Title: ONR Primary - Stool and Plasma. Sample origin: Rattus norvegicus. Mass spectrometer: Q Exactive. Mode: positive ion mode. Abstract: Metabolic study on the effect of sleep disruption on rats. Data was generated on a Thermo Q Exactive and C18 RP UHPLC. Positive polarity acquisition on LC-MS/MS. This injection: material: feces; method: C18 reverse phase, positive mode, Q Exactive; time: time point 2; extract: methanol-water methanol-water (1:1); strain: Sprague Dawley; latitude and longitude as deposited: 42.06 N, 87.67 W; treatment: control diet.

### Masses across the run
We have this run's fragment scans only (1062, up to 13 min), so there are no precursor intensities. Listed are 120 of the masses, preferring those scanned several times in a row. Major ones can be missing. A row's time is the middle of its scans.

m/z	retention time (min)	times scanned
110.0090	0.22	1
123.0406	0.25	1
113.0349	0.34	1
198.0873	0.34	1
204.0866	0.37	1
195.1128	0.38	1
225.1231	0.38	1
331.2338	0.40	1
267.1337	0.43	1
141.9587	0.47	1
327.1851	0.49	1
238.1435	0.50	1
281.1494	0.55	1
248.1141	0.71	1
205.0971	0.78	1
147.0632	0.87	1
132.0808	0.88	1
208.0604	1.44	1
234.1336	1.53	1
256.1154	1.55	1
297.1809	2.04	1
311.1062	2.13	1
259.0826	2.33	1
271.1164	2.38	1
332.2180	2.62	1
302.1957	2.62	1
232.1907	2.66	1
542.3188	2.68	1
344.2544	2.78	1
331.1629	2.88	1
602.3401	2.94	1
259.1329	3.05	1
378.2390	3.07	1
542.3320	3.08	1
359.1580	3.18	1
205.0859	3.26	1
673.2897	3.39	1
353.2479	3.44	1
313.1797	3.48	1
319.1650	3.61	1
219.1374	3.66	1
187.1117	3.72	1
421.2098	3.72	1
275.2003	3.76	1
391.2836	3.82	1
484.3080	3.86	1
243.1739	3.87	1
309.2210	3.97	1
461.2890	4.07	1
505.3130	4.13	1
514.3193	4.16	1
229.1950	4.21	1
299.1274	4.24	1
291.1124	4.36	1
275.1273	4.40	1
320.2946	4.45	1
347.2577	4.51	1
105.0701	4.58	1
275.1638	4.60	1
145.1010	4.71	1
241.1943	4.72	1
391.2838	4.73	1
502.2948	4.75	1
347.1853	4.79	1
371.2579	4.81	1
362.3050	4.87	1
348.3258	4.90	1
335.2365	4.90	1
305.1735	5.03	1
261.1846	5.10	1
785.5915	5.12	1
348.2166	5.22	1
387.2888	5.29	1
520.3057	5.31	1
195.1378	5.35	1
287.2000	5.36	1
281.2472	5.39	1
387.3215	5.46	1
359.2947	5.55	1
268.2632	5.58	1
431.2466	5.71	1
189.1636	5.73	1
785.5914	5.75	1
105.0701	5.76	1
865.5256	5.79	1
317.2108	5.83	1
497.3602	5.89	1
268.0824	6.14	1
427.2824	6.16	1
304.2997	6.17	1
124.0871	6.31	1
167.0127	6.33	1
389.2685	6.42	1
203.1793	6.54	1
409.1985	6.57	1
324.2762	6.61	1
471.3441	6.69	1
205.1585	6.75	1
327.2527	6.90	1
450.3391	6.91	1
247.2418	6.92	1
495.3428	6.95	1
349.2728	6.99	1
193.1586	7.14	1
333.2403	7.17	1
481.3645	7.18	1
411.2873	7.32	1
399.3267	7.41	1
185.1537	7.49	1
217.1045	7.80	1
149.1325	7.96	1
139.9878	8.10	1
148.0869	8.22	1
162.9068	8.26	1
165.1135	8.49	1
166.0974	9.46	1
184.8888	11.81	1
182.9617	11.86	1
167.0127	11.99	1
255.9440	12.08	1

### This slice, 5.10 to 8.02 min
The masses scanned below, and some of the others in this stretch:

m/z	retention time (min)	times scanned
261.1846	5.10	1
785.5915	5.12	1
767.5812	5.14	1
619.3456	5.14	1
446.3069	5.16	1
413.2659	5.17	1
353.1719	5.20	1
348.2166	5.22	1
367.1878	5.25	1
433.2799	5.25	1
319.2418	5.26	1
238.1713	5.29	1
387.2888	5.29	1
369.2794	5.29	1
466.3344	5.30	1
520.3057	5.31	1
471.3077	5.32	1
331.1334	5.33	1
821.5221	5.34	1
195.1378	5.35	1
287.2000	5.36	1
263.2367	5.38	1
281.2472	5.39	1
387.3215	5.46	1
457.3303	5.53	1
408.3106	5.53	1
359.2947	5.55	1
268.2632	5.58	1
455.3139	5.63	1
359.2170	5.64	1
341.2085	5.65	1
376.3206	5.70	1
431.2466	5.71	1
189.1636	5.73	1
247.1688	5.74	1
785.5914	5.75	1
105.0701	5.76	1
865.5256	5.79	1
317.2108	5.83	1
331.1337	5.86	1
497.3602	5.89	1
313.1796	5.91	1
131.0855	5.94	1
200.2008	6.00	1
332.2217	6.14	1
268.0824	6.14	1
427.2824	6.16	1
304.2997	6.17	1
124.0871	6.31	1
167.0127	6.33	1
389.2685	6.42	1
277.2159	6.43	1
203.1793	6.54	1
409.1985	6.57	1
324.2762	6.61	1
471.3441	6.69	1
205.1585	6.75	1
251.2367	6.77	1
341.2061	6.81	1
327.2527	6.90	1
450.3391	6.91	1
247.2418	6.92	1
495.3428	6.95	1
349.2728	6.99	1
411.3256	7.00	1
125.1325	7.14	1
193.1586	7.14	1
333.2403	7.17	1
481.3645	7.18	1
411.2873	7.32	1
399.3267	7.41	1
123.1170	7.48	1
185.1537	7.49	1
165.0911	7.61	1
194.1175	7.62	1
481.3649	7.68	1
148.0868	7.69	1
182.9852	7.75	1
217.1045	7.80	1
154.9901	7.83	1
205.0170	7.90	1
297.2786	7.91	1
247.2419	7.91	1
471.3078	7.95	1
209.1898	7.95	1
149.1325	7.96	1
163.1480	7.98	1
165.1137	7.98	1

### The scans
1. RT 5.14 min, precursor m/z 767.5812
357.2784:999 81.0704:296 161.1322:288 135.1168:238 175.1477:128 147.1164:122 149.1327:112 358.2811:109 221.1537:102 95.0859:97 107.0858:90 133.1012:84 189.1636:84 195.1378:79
[M+H]+ of C48H78O7; a weak lead is CC(CCC(=O)OC1CCC2(C)C(CCC3C2CC(O)C2(C)C(C(C)CCC(=O)O)CCC32)C1)C1CCC2C3CCC4CC(O)CCC4(C)C3CC(O)C12C or something close to it. Likely class: Steroids and steroid derivatives.
Peaks:
  81.0704 = C6H9+
  95.0859 = C7H11+
  107.0858 = C8H11+
  133.1012 = C10H13+
  135.1168 = C10H15+
  147.1164 = C11H15+
  149.1327 = C11H17+
  161.1322 = C12H17+
  175.1477 = C13H19+
  189.1636 = C14H21+
  195.1378 = C12H19O2+
  221.1537 = C14H21O2+
  357.2784 = C24H37O2+

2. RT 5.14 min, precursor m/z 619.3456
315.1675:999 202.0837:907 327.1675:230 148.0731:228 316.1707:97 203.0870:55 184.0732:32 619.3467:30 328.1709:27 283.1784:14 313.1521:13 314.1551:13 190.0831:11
[M+Na]+ of C33H48N4O6, probably Stercobilinogen, CCC1C(=O)NC(Cc2[nH]c(Cc3[nH]c(CC4NC(=O)C(C)C4CC)c(C)c3CCC(=O)O)c(CCC(=O)O)c2C)C1C.
Peaks:
  148.0731 = C7H11NNaO+
  202.0837 = C10H13NNaO2+
  619.3467 = C33H48N4NaO6+ (precursor)
Chance of each structure for C33H48N4O6 [M+Na]+:
  Stercobilinogen, CCC1C(=O)NC(Cc2[nH]c(Cc3[nH]c(CC4NC(=O)C(C)C4CC)c(C)c3CCC(=O)O)c(CCC(=O)O)c2C)C1C 0.77
  other 0.23

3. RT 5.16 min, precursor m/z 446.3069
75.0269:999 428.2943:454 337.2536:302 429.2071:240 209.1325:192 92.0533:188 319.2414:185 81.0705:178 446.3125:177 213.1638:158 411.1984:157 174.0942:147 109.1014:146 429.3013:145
Tentatively CSCCNC(=O)CCC(C)C1CCC2C3C(O)CC4CC(O)CCC4(C)C3CC(O)C12C (C27H47NO4S, [M+H-2H2O]+).
Peaks:
  75.0269 = C3H7S+
  81.0705 = C6H9+
  92.0533 = C3H10NS+
  109.1014 = C8H13+
  174.0942 = C8H16NOS+
  209.1325 = C16H17+
  213.1638 = C16H21+
  319.2414 = C24H31+
  337.2536 = C24H33O+
  446.3125 = C27H44NO2S+ (precursor)
Chance of each structure for C27H47NO4S [M+H-2H2O]+:
  CSCCNC(=O)CCC(C)C1CCC2C3C(O)CC4CC(O)CCC4(C)C3CC(O)C12C 0.65
  other 0.35

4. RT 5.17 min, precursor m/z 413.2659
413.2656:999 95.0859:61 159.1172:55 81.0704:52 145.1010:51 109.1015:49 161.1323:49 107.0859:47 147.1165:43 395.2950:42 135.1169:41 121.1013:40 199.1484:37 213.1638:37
Ion C24H38NaO4+, likely [M+Na]+ of C24H38O4; structure open.
Peaks:
  81.0704 = C6H9+
  95.0859 = C7H11+
  107.0859 = C8H11+
  109.1015 = C8H13+
  121.1013 = C9H13+
  135.1169 = C10H15+
  145.1010 = C11H13+
  147.1165 = C11H15+
  159.1172 = C12H15+
  161.1323 = C12H17+
  199.1484 = C15H19+
  213.1638 = C16H21+
  413.2656 = C24H38NaO4+ (precursor)

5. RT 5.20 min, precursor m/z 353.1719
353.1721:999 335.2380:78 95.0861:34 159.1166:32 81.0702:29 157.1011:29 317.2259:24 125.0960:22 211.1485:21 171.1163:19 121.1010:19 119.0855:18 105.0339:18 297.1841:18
Ion formula probably C20H26NaO4+. This scan alone may not settle the call.
Peaks:
  81.0702 = C6H9+
  95.0861 = C7H11+
  105.0339 = C7H5O+
  119.0855 = C9H11+
  121.1010 = C9H13+
  125.0960 = C8H13O+
  157.1011 = C12H13+
  159.1166 = C12H15+
  171.1163 = C13H15+
  211.1485 = C16H19+
  297.1841 = C18H26NaO2+ loss of C2O2
  353.1721 = C20H26NaO4+ (precursor)

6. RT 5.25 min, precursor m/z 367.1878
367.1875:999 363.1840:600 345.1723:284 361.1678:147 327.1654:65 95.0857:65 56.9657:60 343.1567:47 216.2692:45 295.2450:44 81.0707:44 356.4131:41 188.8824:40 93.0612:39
Ion formula probably C21H28NaO4+. This scan alone may not settle the call. Much of the strong signal is not assigned to this ion.

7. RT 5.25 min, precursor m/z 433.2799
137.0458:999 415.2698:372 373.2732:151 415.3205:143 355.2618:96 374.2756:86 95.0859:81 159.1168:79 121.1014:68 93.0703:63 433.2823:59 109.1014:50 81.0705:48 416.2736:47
Ion C23H37N4O4+, likely [M+H]+ of C23H36N4O4; structure open.
Peaks:
  81.0705 = C6H9+
  93.0703 = C7H9+
  95.0859 = C7H11+
  109.1014 = C8H13+
  121.1014 = C9H13+
  137.0458 = C5H5N4O+
  159.1168 = C12H15+
  373.2732 = C22H35N3O2+•
  415.2698 = C23H35N4O3+ loss of H2O
  433.2823 = C23H37N4O4+ (precursor)

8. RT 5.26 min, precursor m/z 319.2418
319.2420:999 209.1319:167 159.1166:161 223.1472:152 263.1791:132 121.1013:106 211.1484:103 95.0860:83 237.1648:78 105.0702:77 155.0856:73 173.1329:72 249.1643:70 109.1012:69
Ion formula probably C24H31+.
Peaks:
  95.0860 = C7H11+
  105.0702 = C8H9+
  109.1012 = C8H13+
  121.1013 = C9H13+
  155.0856 = C12H11+
  159.1166 = C12H15+
  173.1329 = C13H17+
  209.1319 = C16H17+
  211.1484 = C16H19+
  237.1648 = C18H21+ loss of C6H10
  249.1643 = C19H21+ loss of C5H10
  263.1791 = C20H23+ loss of C4H8
  319.2420 = C24H31+ (precursor)

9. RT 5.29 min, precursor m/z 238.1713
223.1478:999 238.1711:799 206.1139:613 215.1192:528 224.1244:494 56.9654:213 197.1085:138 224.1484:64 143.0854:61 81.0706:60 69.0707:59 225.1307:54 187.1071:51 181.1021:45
No formula scored well. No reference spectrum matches.

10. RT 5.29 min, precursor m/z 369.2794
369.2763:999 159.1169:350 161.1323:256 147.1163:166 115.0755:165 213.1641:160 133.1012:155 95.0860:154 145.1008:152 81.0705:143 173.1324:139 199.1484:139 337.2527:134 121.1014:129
Small ions: 173.1324 C13H17+, 161.1323 C12H17+, 159.1169 C12H15+, 145.1008 C11H13+, 133.1012 C10H13+, 121.1014 C9H13+, 115.0755 C6H11O2+, 95.0860 C7H11+, 81.0705 C6H9+. No formula scored well. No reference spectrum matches.

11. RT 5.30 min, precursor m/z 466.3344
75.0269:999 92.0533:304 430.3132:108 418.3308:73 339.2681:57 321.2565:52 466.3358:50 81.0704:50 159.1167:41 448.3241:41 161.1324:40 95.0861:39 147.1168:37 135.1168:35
[M+H]+ of C27H47NO3S; a weak lead is CSCCNC(=O)CCC(C)C1CCC2C3CCC4CC(O)CCC4(C)C3CC(O)C12C or something close to it. Likely class: Steroids and steroid derivatives.
Peaks:
  75.0269 = C3H7S+
  81.0704 = C6H9+
  92.0533 = C3H10NS+
  159.1167 = C12H15+
  161.1324 = C12H17+
  339.2681 = C24H35O+
  418.3308 = C26H44NO3+ loss of CH4S
  430.3132 = C27H44NOS+ loss of 2 H2O
  448.3241 = C27H46NO2S+ loss of H2O
  466.3358 = C27H48NO3S+ (precursor)
Chance of each structure for C27H47NO3S [M+H]+:
  CSCCNC(=O)CCC(C)C1CCC2C3CCC4CC(O)CCC4(C)C3CC(O)C12C 0.31
  CSCCNC(=O)CCC(C)C1CCC2C3C(O)CC4CC(O)CCC4(C)C3CCC12C 0.19
  other 0.50

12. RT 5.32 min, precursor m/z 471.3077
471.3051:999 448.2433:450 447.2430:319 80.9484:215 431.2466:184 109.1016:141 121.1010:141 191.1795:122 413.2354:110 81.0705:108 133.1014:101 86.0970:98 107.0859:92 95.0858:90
Small ions: 133.1014 C10H13+, 121.1010 C9H13+, 109.1016 C8H13+, 107.0859 C8H11+, 95.0858 C7H11+, 86.0970 C5H12N+, 81.0705 C6H9+. Often a marker: 86.0970 (leucine or isoleucine immonium); isomers are possible. No formula scored well. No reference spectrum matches.

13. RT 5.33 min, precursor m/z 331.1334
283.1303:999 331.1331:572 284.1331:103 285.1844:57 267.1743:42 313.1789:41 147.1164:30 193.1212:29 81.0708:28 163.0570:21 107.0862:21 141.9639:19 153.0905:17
Mass differences fit CH4S to 283.1303. No formula scored well. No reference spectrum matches.

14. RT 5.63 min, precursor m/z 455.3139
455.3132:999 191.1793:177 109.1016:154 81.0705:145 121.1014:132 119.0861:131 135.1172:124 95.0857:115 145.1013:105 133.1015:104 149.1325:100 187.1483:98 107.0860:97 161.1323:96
Ion formula probably C27H44NaO4+.
Peaks:
  81.0705 = C6H9+
  95.0857 = C7H11+
  107.0860 = C8H11+
  109.1016 = C8H13+
  119.0861 = C9H11+
  121.1014 = C9H13+
  133.1015 = C10H13+
  135.1172 = C10H15+
  145.1013 = C11H13+
  149.1325 = C11H17+
  161.1323 = C12H17+
  187.1483 = C14H19+
  191.1793 = C14H23+
  455.3132 = C27H44NaO4+ (precursor)
Chance of each structure for C27H44O4 [M+Na]+:
  Calcitetrol, C=C1C(=CC=C2CCCC3(C)C2CCC3C(C)CCC(O)C(C)(C)O)CC(O)CC1O 0.47
  other 0.53

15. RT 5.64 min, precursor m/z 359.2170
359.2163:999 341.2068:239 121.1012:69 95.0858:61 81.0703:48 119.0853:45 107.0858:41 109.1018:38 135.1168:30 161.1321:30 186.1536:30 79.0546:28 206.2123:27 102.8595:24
Ion formula probably C17H31N2O6+. This scan alone may not settle the call.
Peaks:
  79.0546 = C6H7+
  81.0703 = C6H9+
  95.0858 = C7H11+
  107.0858 = C8H11+
  109.1018 = C8H13+
  119.0853 = C9H11+
  121.1012 = C9H13+
  135.1168 = C10H15+
  161.1321 = C12H17+
  341.2068 = C17H29N2O5+ loss of H2O
  359.2163 = C17H31N2O6+ (precursor)
Chance of each structure for C17H30N2O6 [M+H]+:
  Bengamide E, COC(C(=O)NC1CCCCNC1=O)C(O)C(O)C(O)C=CC(C)C 0.14
  CCC12CN3CC(CC)(CN(C1)C3C(O)C(O)C(O)C(O)CO)C2=O 0.06
  COC(C(=O)N1CCCCC(N)C1=O)C(O)C(O)C(O)C=CC(C)C 0.03
  other 0.77

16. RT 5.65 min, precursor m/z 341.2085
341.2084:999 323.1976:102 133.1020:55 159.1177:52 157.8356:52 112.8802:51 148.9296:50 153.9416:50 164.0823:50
Ion formula probably C20H30NaO3+. This scan alone may not settle the call.

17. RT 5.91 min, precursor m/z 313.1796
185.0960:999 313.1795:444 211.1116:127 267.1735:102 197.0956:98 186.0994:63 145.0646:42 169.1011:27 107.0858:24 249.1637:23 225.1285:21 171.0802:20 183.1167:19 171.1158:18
Level 3: related to the [M+H]+ ion of 1,4a-dimethyl-9-oxo-7-propan-2-yl-3,4,10,10a-tetrahydro-2H-phenanthrene-1-carboxylic acid, CC(C)c1ccc2c(c1)C(=O)CC1C(C)(C(=O)O)CCCC21C, with -H2 (-2.0157 Da). Likely C20H24O3, observed as [M+H]+. Probably two fewer hydrogens (one more ring or double bond); the site is not known. The scaffold is a hypothesis.
Peaks:
  107.0858 = C8H11+
  145.0646 = C10H9O+
  171.0802 = C12H11O+
  185.0960 = C13H13O+
  197.0956 = C14H13O+
  211.1116 = C15H15O+
  225.1285 = C16H17O+ loss of C4H8O2
  249.1637 = C19H21+ loss of CH2O2 + H2O
  313.1795 = C20H25O3+ (precursor)

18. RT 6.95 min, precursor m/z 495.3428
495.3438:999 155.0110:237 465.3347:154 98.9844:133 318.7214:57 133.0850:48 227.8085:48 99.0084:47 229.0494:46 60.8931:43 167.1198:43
Mass differences fit CH2O to 465.3347. Small ions: 99.0084 C4H3O3+. Ranked ion formulas (unconfirmed): C25H52O7P+ 0.24. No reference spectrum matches.

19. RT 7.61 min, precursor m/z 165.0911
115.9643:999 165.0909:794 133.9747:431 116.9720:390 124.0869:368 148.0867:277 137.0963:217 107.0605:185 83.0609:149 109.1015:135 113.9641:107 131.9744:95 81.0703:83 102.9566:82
Ion formula probably C10H13O2+. Much of the strong signal is not assigned to this ion.

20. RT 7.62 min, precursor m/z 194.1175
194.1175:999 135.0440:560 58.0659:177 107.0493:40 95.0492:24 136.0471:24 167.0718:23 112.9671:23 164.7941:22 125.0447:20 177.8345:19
Tentatively (4-carboxyphenyl)methyl-trimethylazanium, C[N+](C)(C)Cc1ccc(C(=O)O)cc1 (C11H16NO2, [M]+).
Peaks:
  58.0659 = C3H8N+
  95.0492 = C6H7O+ loss of C5H9NO
  107.0493 = C7H7O+ loss of C4H9NO
  135.0440 = C8H7O2+ loss of C3H9N
  194.1175 = C11H16NO2+ (precursor)
Chance of each structure for C11H16NO2 [M]+:
  (4-carboxyphenyl)methyl-trimethylazanium, C[N+](C)(C)Cc1ccc(C(=O)O)cc1 0.57
  (3-carboxyphenyl)methyl-trimethylazanium, C[N+](C)(C)Cc1cccc(C(=O)O)c1 0.06
  other 0.37

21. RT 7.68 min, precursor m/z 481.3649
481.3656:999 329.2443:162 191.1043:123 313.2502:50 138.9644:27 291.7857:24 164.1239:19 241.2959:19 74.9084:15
Ion formula probably C30H50NaO3+.

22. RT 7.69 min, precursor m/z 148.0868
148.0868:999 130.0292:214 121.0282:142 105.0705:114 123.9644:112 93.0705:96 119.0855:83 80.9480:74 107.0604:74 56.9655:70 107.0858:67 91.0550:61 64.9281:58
Ion formula probably C8H10N3+.

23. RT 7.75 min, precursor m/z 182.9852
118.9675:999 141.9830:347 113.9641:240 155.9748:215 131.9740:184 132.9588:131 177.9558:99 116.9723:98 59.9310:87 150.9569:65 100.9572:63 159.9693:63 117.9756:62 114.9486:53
Likely inorganic or metal-containing ion.

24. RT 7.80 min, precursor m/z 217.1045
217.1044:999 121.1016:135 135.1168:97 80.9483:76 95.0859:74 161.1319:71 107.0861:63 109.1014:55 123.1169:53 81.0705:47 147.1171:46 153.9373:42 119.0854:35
Likely inorganic or metal-containing ion. This scan alone may not settle the call.

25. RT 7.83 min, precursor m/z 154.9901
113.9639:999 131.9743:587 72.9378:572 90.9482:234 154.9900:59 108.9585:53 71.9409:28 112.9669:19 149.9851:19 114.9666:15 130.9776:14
Likely inorganic or metal-containing ion.

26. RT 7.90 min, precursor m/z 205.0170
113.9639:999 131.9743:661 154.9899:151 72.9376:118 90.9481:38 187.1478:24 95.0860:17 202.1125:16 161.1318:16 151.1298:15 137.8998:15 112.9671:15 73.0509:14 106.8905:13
Likely inorganic or metal-containing ion.

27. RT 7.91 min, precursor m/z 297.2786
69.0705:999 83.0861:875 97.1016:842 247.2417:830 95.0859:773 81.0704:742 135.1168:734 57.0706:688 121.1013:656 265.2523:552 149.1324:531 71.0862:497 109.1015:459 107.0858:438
Tentatively the lipid FA 18:1 methyl ester (C19H36O2, [M+H]+).
Peaks:
  57.0706 = C4H9+
  69.0705 = C5H9+
  71.0862 = C5H11+
  81.0704 = C6H9+
  83.0861 = C6H11+
  95.0859 = C7H11+
  97.1016 = C7H13+
  107.0858 = C8H11+
  109.1015 = C8H13+
  121.1013 = C9H13+
  135.1168 = C10H15+
  149.1324 = C11H17+
  247.2417 = C18H31+
  265.2523 = C18H33O+ loss of CH4O

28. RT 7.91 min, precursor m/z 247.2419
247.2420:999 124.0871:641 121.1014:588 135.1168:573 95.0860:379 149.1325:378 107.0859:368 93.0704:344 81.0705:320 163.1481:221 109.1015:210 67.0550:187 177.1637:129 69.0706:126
Composition C18H31+; not identified further.
Peaks:
  67.0550 = C5H7+
  69.0706 = C5H9+
  81.0705 = C6H9+
  93.0704 = C7H9+
  95.0860 = C7H11+
  107.0859 = C8H11+
  109.1015 = C8H13+
  121.1014 = C9H13+
  135.1168 = C10H15+
  149.1325 = C11H17+ loss of C7H14
  163.1481 = C12H19+ loss of C6H12
  177.1637 = C13H21+ loss of C5H10
  247.2420 = C18H31+ (precursor)

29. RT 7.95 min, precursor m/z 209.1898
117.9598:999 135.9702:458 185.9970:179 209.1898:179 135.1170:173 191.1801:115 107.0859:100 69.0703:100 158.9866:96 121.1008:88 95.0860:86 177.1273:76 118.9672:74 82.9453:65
Ion formula probably C14H25O+. Much of the strong signal is not assigned to this ion.

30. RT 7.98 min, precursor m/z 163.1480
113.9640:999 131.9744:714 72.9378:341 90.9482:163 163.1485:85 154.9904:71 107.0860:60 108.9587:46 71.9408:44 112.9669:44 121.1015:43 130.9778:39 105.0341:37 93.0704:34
Composition C12H19+; not identified further. This scan alone may not settle the call. Much of the strong signal is not assigned to this ion.

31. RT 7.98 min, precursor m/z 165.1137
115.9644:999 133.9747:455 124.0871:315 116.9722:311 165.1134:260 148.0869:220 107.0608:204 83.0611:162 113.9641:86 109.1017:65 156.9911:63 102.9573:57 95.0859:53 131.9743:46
Ion formula probably C8H13N4+. Much of the strong signal is not assigned to this ion.

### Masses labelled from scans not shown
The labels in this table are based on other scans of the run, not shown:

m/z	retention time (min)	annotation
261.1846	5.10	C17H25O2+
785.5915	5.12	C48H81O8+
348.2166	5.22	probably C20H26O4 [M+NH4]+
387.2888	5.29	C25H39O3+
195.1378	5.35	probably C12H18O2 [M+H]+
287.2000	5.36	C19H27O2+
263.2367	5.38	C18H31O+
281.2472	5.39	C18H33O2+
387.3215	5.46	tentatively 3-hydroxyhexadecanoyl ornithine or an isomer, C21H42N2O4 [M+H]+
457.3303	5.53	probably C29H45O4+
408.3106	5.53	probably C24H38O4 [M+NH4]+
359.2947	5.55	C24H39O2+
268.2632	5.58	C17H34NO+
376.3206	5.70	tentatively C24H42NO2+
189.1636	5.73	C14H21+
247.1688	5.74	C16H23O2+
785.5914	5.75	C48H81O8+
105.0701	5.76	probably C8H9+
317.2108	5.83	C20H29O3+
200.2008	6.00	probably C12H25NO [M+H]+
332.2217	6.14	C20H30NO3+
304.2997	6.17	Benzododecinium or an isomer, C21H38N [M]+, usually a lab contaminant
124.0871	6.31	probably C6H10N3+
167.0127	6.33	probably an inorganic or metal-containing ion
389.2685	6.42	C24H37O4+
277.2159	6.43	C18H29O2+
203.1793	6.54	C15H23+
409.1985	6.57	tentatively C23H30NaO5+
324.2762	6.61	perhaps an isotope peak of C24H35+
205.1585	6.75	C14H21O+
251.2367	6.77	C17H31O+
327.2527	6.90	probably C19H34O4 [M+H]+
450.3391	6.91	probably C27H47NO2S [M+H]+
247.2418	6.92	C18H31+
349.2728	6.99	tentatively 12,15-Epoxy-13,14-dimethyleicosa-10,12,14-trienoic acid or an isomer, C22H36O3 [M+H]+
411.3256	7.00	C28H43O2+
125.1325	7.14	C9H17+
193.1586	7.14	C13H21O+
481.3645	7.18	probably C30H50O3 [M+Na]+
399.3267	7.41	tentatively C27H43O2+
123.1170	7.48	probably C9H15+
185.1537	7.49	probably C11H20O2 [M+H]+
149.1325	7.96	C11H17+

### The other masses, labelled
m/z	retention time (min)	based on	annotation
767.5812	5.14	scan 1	tentatively CC(CCC(=O)OC1CCC2(C)C(CCC3C2CC(O)C2(C)C(C(C)CCC(=O)O)CCC32)C1)C1CCC2C3CCC4CC(O)CCC4(C)C3CC(O)C12C or an isomer, C48H78O7 [M+H]+
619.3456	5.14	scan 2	likely Stercobilinogen, C33H48N4O6 [M+Na]+
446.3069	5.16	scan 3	tentatively CSCCNC(=O)CCC(C)C1CCC2C3C(O)CC4CC(O)CCC4(C)C3CC(O)C12C, C27H47NO4S [M+H-2H2O]+
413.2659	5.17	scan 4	probably C24H38O4 [M+Na]+
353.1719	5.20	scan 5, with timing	probably [M+Na]+ of the molecule that gives 348.2166 (C20H26O4)
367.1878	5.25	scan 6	tentatively C21H28NaO4+ (the spectrum may be mixed)
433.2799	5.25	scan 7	probably C23H36N4O4 [M+H]+
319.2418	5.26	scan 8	tentatively C24H31+
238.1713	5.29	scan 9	unlabelled
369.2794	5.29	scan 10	unlabelled
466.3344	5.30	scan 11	tentatively CSCCNC(=O)CCC(C)C1CCC2C3CCC4CC(O)CCC4(C)C3CC(O)C12C or an isomer, C27H47NO3S [M+H]+
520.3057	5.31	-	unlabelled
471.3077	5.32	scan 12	unlabelled
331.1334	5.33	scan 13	unlabelled
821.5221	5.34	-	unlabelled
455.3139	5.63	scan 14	tentatively C27H44NaO4+
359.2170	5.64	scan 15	tentatively C17H31N2O6+
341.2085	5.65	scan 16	tentatively C20H30NaO3+
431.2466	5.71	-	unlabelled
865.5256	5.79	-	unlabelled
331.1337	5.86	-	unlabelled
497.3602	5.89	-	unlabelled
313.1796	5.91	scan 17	probably C20H24O3 [M+H]+
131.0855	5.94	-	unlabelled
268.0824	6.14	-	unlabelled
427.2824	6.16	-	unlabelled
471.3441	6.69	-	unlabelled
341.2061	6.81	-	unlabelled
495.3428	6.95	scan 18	unlabelled
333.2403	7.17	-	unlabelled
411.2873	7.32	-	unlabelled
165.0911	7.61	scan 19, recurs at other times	tentatively C10H13O2+ (the spectrum may be mixed) (perhaps background, or a peak's tail)
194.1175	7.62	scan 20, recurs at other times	tentatively (4-carboxyphenyl)methyl-trimethylazanium, C11H16NO2 [M]+, usually a lab contaminant (perhaps background, or a peak's tail)
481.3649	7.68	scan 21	tentatively C30H50NaO3+
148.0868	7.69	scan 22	tentatively C8H10N3+
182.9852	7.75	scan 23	probably an inorganic or metal-containing ion
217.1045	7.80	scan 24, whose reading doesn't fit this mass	unlabelled
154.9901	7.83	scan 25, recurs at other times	probably an inorganic or metal-containing ion (perhaps background, or a peak's tail)
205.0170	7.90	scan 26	probably an inorganic or metal-containing ion
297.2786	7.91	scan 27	tentatively FA 18:1 methyl ester, C19H36O2 [M+H]+
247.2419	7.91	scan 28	C18H31+
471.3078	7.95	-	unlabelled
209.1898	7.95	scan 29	tentatively C14H25O+ (the spectrum may be mixed)
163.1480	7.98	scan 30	probably C12H19+ (the spectrum may be mixed)
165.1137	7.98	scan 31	tentatively C8H13N4+ (the spectrum may be mixed)

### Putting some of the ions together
- At 5.22 min, 2 masses probably come from one molecule, C20H26O4: 348.2166 [M+NH4]+ and 353.1719 [M+Na]+.